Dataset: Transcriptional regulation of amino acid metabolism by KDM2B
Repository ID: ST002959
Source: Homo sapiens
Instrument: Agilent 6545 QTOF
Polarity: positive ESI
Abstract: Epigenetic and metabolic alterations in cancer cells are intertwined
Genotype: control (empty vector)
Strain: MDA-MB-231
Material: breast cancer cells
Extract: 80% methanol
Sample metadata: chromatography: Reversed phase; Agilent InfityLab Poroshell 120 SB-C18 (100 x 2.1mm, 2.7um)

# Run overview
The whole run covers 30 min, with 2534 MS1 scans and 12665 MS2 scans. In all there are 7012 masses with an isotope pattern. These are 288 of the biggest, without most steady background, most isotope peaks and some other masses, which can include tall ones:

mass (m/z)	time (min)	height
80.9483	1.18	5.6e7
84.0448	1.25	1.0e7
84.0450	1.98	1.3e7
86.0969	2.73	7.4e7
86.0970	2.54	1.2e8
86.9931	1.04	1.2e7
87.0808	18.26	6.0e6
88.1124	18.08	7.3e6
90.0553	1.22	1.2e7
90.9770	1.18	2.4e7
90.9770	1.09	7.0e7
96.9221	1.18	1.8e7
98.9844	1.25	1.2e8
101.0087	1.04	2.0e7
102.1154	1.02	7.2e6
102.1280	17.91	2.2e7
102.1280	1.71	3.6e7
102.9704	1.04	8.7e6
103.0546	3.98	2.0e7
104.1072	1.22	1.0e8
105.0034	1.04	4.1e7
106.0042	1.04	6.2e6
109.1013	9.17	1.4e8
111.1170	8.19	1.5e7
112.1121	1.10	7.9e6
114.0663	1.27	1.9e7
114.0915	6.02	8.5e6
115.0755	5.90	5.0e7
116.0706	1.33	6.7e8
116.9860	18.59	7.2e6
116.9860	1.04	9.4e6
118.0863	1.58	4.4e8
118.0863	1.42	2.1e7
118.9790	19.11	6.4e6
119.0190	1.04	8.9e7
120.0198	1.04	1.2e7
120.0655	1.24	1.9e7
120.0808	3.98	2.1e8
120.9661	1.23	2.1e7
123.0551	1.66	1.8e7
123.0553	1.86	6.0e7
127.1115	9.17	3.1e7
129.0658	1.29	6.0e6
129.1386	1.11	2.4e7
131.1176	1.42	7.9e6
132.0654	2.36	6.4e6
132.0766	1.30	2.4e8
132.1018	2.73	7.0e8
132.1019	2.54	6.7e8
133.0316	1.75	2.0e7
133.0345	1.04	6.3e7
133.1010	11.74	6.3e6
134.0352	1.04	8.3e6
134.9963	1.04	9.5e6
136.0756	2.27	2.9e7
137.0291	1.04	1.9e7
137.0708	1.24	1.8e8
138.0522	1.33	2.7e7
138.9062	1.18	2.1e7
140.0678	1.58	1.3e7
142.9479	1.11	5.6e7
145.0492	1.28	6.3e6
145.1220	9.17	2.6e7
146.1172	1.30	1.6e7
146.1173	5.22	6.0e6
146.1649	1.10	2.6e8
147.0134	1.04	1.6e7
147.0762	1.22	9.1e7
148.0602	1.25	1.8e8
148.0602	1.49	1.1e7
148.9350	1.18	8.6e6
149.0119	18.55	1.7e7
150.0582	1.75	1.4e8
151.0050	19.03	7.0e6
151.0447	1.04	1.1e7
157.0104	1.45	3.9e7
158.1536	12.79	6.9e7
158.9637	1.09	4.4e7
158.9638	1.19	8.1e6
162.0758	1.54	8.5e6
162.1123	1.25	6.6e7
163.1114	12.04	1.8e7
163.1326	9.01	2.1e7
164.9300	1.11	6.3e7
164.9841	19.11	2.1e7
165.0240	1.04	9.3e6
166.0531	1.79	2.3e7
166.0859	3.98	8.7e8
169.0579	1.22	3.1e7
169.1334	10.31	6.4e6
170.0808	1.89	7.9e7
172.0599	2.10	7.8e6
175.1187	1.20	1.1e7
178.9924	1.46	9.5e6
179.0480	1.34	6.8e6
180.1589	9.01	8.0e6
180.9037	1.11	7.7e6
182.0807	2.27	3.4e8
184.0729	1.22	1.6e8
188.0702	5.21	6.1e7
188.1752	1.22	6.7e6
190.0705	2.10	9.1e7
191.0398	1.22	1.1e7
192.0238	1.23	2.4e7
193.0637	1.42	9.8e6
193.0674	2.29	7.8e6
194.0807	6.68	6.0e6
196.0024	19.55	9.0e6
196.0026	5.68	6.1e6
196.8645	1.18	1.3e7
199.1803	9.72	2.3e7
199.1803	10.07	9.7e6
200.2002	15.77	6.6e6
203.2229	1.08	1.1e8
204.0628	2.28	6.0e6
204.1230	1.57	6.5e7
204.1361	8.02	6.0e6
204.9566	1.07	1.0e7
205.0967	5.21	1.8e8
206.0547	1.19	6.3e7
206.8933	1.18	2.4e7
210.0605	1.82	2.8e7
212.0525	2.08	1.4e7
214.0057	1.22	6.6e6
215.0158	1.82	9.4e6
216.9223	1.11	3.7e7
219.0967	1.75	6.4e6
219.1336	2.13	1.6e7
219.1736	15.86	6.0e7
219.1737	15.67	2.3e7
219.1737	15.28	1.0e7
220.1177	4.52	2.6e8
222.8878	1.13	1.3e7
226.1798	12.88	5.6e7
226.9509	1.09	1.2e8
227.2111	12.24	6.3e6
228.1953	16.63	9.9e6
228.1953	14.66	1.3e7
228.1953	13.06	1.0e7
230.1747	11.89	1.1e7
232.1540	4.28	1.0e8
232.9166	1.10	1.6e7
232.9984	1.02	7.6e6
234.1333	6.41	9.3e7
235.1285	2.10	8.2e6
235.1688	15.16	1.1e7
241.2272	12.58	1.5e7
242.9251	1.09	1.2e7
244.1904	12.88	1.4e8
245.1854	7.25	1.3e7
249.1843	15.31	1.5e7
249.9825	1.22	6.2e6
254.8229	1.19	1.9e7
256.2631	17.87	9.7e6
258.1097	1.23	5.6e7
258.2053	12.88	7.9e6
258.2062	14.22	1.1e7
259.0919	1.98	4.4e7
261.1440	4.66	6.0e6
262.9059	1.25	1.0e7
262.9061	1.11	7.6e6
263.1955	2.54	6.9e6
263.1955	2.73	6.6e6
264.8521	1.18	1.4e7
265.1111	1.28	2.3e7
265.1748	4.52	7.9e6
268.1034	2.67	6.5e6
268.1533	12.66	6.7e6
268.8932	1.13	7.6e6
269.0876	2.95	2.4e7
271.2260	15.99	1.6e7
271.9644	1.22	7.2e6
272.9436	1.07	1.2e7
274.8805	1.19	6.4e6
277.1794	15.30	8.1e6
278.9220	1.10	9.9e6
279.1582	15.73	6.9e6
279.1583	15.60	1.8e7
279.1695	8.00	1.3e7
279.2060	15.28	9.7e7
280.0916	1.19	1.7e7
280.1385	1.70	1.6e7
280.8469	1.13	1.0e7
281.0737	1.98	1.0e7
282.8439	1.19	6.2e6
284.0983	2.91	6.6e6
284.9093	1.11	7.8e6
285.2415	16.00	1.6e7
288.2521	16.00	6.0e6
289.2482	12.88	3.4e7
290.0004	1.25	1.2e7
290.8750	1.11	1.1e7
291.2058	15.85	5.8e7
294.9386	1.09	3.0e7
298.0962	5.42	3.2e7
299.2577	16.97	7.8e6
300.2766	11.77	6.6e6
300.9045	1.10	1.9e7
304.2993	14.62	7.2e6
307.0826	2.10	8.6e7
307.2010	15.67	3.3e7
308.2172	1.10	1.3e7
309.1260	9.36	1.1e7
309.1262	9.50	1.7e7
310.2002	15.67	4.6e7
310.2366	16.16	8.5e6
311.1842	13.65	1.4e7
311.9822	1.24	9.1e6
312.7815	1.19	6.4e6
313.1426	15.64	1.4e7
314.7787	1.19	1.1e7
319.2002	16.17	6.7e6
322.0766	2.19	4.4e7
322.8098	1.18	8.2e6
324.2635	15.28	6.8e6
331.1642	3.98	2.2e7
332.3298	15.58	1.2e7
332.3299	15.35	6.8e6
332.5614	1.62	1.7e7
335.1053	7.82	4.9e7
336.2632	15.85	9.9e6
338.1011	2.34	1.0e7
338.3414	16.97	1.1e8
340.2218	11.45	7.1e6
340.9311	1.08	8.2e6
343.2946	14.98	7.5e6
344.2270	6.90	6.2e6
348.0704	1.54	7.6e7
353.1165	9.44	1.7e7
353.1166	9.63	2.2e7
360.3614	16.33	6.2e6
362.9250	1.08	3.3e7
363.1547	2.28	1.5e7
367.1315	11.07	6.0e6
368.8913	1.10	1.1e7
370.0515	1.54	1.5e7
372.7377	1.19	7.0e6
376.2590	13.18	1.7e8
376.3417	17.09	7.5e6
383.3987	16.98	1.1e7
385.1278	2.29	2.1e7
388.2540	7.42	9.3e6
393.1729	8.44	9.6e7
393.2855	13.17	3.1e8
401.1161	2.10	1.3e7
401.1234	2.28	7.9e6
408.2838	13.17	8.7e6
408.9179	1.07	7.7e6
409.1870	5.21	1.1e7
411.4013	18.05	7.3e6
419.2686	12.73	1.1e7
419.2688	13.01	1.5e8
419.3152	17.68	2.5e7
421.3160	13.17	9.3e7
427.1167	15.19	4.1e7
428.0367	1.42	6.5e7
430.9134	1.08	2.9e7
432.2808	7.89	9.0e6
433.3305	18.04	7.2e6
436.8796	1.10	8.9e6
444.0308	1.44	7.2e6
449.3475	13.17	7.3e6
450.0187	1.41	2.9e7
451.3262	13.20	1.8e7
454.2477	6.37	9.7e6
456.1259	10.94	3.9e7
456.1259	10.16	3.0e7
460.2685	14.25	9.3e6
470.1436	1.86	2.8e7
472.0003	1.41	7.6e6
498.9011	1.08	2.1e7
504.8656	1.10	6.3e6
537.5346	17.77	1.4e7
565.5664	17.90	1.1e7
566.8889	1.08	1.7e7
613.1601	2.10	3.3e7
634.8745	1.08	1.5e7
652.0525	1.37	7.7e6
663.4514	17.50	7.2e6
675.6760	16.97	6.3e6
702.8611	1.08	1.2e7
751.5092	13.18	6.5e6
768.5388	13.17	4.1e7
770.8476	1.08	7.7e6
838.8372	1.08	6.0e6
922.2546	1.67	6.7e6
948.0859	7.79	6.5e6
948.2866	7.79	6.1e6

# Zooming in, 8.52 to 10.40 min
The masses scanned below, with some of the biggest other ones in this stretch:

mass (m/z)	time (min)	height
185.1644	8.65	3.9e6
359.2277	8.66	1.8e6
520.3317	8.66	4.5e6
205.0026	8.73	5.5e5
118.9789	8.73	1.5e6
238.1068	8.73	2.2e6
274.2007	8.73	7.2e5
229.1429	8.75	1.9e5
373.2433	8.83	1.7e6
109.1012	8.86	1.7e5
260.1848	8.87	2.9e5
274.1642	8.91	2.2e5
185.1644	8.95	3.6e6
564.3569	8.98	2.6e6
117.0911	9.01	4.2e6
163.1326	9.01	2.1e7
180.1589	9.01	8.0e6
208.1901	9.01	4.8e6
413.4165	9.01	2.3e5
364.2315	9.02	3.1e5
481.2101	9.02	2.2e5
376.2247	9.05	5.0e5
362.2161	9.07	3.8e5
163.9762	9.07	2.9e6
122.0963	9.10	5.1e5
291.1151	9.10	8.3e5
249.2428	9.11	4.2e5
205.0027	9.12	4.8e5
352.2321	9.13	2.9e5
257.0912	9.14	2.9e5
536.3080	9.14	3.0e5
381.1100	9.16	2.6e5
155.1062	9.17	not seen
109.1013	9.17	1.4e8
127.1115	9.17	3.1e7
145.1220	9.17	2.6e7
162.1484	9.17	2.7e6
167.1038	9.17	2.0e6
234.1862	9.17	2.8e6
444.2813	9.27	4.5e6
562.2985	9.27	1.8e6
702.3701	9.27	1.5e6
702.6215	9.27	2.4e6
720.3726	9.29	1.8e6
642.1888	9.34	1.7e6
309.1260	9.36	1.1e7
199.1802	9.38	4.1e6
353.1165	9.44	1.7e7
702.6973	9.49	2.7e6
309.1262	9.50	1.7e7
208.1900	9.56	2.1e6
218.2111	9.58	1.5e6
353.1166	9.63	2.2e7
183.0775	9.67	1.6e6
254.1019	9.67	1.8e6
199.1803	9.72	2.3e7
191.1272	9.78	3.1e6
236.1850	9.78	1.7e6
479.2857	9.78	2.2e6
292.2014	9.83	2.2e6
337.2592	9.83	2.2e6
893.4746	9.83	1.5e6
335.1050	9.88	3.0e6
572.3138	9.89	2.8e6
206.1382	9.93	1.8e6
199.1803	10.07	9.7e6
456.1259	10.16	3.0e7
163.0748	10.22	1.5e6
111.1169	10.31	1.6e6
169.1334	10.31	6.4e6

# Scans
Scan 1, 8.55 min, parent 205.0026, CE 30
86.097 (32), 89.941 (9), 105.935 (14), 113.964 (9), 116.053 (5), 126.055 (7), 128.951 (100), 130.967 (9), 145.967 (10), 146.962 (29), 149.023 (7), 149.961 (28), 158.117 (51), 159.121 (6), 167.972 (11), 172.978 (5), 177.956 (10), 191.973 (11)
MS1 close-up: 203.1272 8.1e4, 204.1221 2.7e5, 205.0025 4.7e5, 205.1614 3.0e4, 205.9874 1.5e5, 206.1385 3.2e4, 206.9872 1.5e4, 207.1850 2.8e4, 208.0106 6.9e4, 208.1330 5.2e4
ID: Probably not a sample metabolite as such: iron adduct ion, FeC5H11NO4+. Estimated probability 0.96.

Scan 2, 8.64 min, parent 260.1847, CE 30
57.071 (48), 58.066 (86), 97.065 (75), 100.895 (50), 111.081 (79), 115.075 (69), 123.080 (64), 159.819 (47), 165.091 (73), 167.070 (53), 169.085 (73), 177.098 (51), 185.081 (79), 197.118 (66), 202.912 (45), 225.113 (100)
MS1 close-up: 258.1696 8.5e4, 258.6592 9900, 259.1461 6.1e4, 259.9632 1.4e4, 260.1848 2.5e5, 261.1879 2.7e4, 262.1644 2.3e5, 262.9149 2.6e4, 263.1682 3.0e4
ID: Ion formula C13H26NO4+; adduct and structure open. This scan alone may not settle the call. Estimated probability 0.90.
Annotated peaks:
- 57.071 C4H9+
- 58.066 C3H8N+
- 97.065 C6H9O+
- 111.081 C7H11O+
- 115.075 C6H11O2+
- 123.080 C8H11O+
- 165.091 C10H13O2+
- 197.118 C11H17O3+

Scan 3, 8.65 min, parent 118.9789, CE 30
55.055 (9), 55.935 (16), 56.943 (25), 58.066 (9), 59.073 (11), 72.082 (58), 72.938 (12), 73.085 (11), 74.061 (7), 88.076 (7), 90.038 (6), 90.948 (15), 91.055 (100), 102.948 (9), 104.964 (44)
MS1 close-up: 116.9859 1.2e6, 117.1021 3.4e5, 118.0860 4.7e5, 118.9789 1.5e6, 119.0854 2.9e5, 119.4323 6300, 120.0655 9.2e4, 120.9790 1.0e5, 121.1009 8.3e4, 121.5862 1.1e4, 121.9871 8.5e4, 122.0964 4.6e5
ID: Likely inorganic or metal-containing ion. This scan alone may not settle the call. Estimated probability 0.78.

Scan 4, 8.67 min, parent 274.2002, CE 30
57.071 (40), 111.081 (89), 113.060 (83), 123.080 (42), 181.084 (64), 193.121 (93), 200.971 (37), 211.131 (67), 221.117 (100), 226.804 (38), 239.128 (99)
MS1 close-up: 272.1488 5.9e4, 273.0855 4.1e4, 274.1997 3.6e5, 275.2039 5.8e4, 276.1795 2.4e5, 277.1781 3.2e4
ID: Best ion formula, uncertain: C14H28NO4+. This scan alone may not settle the call.

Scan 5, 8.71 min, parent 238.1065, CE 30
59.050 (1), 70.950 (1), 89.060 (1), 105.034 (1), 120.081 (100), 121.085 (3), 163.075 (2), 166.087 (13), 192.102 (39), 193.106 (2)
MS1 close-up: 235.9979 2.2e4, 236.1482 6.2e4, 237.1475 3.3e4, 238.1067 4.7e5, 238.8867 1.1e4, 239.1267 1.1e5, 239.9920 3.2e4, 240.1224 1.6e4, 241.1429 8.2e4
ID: C12H16NO4+; most likely C12H15NO4 as [M+H]+. No structure assigned. Estimated probability 0.97. Class: Carboxylic acids and derivatives.
Annotated peaks:
- 120.081 C8H10N+
- 166.087 C9H12NO2+ (C3H4O2 lost)
- 192.102 C11H14NO2+ (CH2O2 lost)

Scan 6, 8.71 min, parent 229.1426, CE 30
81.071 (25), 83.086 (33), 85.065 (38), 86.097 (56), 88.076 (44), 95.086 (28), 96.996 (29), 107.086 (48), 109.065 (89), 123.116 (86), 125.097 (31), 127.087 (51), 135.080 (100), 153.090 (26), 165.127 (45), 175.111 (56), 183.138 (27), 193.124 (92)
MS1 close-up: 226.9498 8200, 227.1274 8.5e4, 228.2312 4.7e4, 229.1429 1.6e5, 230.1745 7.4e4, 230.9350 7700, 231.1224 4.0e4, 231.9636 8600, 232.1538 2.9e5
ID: Precursor loses 2 H2O to 193.124, 3 H2O to 175.111, CH2O2 + H2O to 165.127, C6H10O4 to 83.086. Small ions: 125.097 C8H13O+, 109.065 C7H9O+, 107.086 C8H11+, 95.086 C7H11+, 86.097 C5H12N+, 85.065 C5H9O+, 83.086 C6H11+.

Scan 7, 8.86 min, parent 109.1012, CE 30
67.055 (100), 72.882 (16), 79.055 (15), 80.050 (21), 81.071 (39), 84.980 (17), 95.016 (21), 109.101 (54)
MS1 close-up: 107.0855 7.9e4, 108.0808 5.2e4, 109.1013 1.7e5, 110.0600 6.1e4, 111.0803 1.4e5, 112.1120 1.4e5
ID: Ion formula C8H13+; adduct and structure open. Estimated probability 1.00.
Annotated peaks:
- 67.055 C5H7+ (C3H6 lost)
- 79.055 C6H7+ (C2H6 lost)
- 81.071 C6H9+ (C2H4 lost)
- 109.101 C8H13+ precursor

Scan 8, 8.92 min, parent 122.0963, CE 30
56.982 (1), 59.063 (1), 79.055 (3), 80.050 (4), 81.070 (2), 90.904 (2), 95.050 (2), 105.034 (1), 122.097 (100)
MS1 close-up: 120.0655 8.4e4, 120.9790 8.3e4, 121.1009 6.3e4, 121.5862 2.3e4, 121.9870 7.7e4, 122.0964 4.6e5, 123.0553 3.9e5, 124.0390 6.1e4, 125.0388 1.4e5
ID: Ion formula C8H12N+; adduct and structure open. Estimated probability 0.98.
Annotated peaks:
- 79.055 C6H7+ (C2H5N lost)
- 80.050 C5H6N+ (C3H6 lost)
- 81.070 C6H9+ (C2H3N lost)
- 122.097 C8H12N+ precursor

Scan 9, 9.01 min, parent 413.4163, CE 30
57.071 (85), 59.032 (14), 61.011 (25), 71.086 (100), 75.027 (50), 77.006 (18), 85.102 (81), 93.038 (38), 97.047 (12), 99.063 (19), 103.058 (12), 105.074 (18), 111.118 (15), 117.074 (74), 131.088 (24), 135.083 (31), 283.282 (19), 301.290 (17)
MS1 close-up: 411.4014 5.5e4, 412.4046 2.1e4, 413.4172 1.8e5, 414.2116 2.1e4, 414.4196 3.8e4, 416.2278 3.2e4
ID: Small ions: 111.118 C8H15+, 85.102 C6H13+, 71.086 C5H11+.

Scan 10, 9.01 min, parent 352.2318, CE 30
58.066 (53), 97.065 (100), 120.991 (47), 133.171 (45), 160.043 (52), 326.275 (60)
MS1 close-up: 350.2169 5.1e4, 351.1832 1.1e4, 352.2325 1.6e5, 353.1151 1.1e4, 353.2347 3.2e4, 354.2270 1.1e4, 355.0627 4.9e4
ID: Best ion formula, uncertain: C16H34NO7+. This scan alone may not settle the call.

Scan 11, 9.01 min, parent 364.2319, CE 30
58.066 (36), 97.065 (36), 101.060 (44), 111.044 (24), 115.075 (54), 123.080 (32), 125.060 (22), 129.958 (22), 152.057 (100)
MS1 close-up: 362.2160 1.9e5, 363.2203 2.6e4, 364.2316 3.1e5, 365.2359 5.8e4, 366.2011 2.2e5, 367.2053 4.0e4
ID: Best ion formula, uncertain: C17H34NO7+. Another ion of the same compound would help confirm this. Estimated probability 0.77.
Annotated peaks:
- 58.066 C3H8N+
- 97.065 C6H9O+
- 101.060 C5H9O2+
- 111.044 C6H7O2+
- 115.075 C6H11O2+
- 123.080 C8H11O+
- 125.060 C7H9O2+
- 152.057 C4H10NO5+

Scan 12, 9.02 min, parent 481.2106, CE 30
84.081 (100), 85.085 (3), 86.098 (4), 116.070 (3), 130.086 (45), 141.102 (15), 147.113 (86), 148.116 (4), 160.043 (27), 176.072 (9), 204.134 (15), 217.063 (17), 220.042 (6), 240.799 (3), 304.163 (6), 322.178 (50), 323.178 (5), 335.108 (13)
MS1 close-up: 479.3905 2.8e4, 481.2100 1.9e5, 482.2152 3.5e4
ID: [M+H]+ of C22H32N4O6S; a weak lead is penicilloyl polylysine, CC1(C)SC(C(NC(=O)Cc2ccccc2)C(=O)NCCCCC(N)C(=O)O)NC1C(=O)O or something close to it. Estimated probability 0.52. Class: Carboxylic acids and derivatives.
Chance of each structure for C22H32N4O6S [M+H]+:
- penicilloyl polylysine, CC1(C)SC(C(NC(=O)Cc2ccccc2)C(=O)NCCCCC(N)C(=O)O)NC1C(=O)O, p=35%
- none of these, p=65%
Annotated peaks:
- 84.081 C5H10N+
- 130.086 C6H12NO2+
- 141.102 C7H13N2O+
- 147.113 C6H15N2O2+
- 160.043 C6H10NO2S+
- 176.072 C10H10NO2+
- 204.134 C8H18N3O3+
- 322.178 C16H24N3O4+
- 335.108 C16H19N2O4S+

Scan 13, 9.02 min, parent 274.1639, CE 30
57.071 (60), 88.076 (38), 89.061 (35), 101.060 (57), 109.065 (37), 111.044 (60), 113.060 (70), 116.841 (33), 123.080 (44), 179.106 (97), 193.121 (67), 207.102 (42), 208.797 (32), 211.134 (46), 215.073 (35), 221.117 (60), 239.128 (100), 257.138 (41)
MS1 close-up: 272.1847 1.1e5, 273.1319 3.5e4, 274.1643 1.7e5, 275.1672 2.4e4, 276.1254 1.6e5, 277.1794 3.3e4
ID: Ion formula C13H24NO5+; adduct and structure open. This scan alone may not settle the call. Estimated probability 0.98.
Annotated peaks:
- 57.071 C4H9+
- 89.061 C4H9O2+
- 101.060 C5H9O2+
- 109.065 C7H9O+
- 111.044 C6H7O2+
- 113.060 C6H9O2+
- 123.080 C8H11O+
- 207.102 C12H15O3+
- 211.134 C12H19O3+ (CH5NO2 lost)
- 221.117 C13H17O3+ (2 H2O + NH3 lost)
- 239.128 C13H19O4+ (H2O + NH3 lost)

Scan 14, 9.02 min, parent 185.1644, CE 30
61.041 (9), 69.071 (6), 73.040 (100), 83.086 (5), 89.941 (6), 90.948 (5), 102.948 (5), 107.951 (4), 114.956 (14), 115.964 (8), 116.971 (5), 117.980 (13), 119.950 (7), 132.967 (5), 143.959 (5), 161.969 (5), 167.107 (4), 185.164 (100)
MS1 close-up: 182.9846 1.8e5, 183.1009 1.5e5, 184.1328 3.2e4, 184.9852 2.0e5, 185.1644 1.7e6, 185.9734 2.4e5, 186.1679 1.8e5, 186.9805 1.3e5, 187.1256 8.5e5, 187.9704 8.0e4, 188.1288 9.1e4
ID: Best ion formula, uncertain: C10H21N2O+. Estimated probability 0.59.
Annotated peaks:
- 69.071 C5H9+
- 73.040 C2H5N2O+
- 83.086 C6H11+
- 185.164 C10H21N2O+ precursor

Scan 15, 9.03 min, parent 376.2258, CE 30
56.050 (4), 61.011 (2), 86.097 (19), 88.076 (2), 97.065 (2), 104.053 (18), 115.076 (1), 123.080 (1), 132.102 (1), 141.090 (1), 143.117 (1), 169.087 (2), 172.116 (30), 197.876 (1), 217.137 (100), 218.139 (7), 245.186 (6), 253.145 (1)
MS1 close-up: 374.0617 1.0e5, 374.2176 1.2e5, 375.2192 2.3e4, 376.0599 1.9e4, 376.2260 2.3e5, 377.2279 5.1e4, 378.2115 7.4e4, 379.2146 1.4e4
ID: C17H34N3O4S+; most likely C17H33N3O4S as [M+H]+. No structure assigned.

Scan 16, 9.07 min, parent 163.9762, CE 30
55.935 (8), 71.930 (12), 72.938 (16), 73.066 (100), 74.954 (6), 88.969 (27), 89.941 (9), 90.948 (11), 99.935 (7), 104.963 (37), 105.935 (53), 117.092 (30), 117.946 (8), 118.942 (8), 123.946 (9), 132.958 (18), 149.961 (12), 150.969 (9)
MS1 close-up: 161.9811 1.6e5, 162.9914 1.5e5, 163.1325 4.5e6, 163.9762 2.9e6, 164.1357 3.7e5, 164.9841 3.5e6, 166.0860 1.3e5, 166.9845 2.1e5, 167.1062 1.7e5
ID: Likely inorganic or metal-containing ion. Estimated probability 0.80.

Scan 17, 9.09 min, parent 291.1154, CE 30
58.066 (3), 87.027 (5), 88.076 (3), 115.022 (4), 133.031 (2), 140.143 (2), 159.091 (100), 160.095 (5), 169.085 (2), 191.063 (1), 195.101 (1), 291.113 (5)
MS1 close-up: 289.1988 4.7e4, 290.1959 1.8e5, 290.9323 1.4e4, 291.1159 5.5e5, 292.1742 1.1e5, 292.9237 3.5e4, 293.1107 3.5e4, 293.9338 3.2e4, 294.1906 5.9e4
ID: Best ion formula, uncertain: C15H19N2O2S+. Another ion of the same compound would help confirm this.

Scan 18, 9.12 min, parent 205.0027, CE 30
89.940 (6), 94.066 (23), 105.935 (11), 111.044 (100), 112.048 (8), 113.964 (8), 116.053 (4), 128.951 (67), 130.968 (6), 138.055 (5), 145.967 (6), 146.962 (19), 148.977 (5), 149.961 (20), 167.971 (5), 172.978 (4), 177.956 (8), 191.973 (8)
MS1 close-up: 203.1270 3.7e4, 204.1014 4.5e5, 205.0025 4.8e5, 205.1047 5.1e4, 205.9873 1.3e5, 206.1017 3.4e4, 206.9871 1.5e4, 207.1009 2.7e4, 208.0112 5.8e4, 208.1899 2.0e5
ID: Likely inorganic or metal-containing ion. Estimated probability 0.80.

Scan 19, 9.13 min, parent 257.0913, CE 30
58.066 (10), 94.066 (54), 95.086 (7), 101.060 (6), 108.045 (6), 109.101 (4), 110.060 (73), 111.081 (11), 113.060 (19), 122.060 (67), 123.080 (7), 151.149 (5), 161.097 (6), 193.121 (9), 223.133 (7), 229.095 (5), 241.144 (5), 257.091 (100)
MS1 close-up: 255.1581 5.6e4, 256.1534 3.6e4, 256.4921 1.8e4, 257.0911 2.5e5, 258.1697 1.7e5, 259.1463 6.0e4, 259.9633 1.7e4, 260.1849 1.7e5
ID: Small ions: 113.060 C6H9O2+, 111.081 C7H11O+, 109.101 C8H13+, 108.045 C6H6NO+, 101.060 C5H9O2+, 95.086 C7H11+, 94.066 C6H8N+.

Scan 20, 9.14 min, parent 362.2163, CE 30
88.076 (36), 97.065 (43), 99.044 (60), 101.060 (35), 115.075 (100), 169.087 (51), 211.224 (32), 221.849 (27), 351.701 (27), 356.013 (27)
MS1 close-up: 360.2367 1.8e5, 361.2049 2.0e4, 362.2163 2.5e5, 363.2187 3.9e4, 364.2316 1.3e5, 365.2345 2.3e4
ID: Best ion formula, uncertain: C17H32NO7+. Estimated probability 0.88.
Annotated peaks:
- 97.065 C6H9O+
- 99.044 C5H7O2+
- 101.060 C5H9O2+
- 115.075 C6H11O2+
- 169.087 C9H13O3+

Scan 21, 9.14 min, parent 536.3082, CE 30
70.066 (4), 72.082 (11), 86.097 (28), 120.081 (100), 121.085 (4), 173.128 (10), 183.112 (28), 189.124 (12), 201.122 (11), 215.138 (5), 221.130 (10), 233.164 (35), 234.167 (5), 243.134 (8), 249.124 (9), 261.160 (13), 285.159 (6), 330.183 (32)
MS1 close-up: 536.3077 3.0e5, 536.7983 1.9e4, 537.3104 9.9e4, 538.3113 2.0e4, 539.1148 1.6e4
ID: Small ions: 120.081 C8H10N+, 86.097 C5H12N+.

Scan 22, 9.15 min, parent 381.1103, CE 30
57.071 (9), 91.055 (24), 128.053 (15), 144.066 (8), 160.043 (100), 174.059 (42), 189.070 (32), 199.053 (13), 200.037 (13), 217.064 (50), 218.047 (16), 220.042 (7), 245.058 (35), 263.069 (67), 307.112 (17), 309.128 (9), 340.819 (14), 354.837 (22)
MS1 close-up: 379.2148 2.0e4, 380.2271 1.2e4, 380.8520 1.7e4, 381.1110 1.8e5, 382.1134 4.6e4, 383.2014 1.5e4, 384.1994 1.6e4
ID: C17H21N2O6S+; most likely C17H20N2O6S as [M+H]+. No structure assigned. Estimated probability 0.85. Class: Carboxylic acids and derivatives.
Chance of each structure for C17H20N2O6S [M+H]+:
- CC1(C)SC(C(NC(=O)Cc2ccccc2)C(=O)O)N(C=O)C1C(=O)O, p=43%
- none of these, p=57%
Annotated peaks:
- 57.071 C4H9+
- 91.055 C7H7+
- 128.053 C6H10NS+
- 144.066 C6H10NO3+
- 160.043 C6H10NO2S+
- 174.059 C7H12NO2S+
- 307.112 C15H19N2O3S+ (C2H2O3 lost)
- 309.128 C15H21N2O3S+ (C2O3 lost)

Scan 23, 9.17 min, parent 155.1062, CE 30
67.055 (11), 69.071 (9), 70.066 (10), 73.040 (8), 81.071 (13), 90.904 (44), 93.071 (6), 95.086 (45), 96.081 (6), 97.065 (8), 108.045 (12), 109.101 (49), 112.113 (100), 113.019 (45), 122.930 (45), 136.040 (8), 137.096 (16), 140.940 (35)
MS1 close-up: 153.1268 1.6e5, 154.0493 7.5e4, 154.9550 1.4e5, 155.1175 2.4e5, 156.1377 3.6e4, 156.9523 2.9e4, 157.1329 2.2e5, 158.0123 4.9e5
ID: C9H15O2+; most likely C9H14O2 as [M+H]+. No structure assigned. Some main peaks are unassigned, so the spectrum may be mixed.

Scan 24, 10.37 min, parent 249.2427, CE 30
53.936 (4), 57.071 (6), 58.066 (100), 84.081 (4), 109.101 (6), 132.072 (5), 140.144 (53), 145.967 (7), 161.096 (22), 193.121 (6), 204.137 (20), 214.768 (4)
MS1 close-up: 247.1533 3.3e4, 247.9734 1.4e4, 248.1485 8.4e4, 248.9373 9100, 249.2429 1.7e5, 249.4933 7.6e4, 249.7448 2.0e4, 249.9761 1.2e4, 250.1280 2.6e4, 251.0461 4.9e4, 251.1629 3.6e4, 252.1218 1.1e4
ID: No annotation.

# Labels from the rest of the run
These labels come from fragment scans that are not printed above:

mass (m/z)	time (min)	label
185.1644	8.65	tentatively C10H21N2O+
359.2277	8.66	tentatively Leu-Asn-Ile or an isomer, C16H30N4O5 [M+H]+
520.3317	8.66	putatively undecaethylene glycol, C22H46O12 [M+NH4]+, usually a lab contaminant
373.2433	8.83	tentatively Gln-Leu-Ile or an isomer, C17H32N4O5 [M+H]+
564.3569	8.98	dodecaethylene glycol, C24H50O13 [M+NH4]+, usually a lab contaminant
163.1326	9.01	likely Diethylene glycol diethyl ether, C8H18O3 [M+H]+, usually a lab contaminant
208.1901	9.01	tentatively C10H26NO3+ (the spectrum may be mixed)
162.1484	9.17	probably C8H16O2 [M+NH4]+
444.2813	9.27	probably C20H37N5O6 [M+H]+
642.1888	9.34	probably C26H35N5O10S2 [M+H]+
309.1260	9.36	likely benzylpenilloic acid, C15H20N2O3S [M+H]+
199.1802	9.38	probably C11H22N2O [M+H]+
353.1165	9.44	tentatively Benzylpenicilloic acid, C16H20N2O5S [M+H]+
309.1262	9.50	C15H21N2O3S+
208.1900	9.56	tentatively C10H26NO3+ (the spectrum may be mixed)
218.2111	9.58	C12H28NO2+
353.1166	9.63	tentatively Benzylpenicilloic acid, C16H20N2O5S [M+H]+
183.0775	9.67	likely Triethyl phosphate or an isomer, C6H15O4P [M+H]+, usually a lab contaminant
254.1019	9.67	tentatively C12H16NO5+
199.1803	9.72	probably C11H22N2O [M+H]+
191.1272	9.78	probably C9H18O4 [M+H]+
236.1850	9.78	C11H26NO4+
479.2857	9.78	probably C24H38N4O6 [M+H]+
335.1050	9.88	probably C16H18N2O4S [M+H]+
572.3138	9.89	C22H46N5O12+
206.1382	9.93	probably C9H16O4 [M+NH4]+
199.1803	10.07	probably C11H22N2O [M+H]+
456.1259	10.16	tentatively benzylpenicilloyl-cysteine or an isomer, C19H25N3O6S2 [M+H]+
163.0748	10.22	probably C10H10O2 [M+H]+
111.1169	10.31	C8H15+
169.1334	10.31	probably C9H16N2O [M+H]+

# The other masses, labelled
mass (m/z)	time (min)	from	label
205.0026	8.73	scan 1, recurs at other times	probably an iron adduct ion (perhaps background, or a peak's tail)
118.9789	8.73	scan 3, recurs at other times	probably an inorganic or metal-containing ion (perhaps background, or a peak's tail)
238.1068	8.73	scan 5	probably C12H15NO4 [M+H]+
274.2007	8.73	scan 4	tentatively C14H28NO4+
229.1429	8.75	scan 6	unlabelled
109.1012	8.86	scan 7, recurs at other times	C8H13+ (perhaps background, or a peak's tail)
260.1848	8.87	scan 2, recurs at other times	probably C13H26NO4+ (perhaps background, or a peak's tail)
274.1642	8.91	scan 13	probably C13H24NO5+
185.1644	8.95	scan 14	tentatively C10H21N2O+
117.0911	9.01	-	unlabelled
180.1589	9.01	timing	probably [M+NH4]+ of the molecule that gives 163.1326 (likely Diethylene glycol diethyl ether), usually a lab contaminant
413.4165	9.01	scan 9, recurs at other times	unlabelled (perhaps background, or a peak's tail)
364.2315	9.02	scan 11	tentatively C17H34NO7+
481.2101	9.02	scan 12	tentatively penicilloyl polylysine or an isomer, C22H32N4O6S [M+H]+
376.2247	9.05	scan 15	probably C17H33N3O4S [M+H]+
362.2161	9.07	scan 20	tentatively C17H32NO7+
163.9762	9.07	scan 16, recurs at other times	probably an inorganic or metal-containing ion (perhaps background, or a peak's tail)
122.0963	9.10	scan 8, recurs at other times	C8H12N+ (perhaps background, or a peak's tail)
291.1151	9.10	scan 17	tentatively C15H19N2O2S+
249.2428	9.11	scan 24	unlabelled
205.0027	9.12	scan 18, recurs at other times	probably an inorganic or metal-containing ion (perhaps background, or a peak's tail)
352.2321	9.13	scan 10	tentatively C16H34NO7+
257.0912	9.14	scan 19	unlabelled
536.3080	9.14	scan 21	unlabelled
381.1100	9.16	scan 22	probably C17H20N2O6S [M+H]+
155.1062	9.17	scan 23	probably C9H14O2 [M+H]+ (the spectrum may be mixed) (not in the survey scan, so doubtful)
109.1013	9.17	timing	probably [M+H-2H2O]+ of the molecule that gives 162.1484 (C8H16O2)
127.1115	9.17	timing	probably [M+H-H2O]+ of the molecule that gives 162.1484 (C8H16O2)
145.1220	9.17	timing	probably [M+H]+ of the molecule that gives 162.1484 (C8H16O2)
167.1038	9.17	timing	probably [M+Na]+ of the molecule that gives 162.1484 (C8H16O2)
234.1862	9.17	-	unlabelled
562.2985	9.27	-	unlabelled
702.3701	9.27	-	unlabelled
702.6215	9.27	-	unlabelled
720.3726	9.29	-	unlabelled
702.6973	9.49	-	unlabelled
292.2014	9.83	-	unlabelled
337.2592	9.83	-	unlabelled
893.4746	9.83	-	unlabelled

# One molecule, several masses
- At 9.01 min, 2 masses probably come from one molecule, likely Diethylene glycol diethyl ether (C8H18O3), usually a lab contaminant: 163.1326 [M+H]+ and 180.1589 [M+NH4]+.
- At 9.17 min, 5 masses probably come from one molecule, C8H16O2: 162.1484 [M+NH4]+, 145.1220 [M+H]+, 167.1038 [M+Na]+, 127.1115 [M+H-H2O]+ and 109.1013 [M+H-2H2O]+.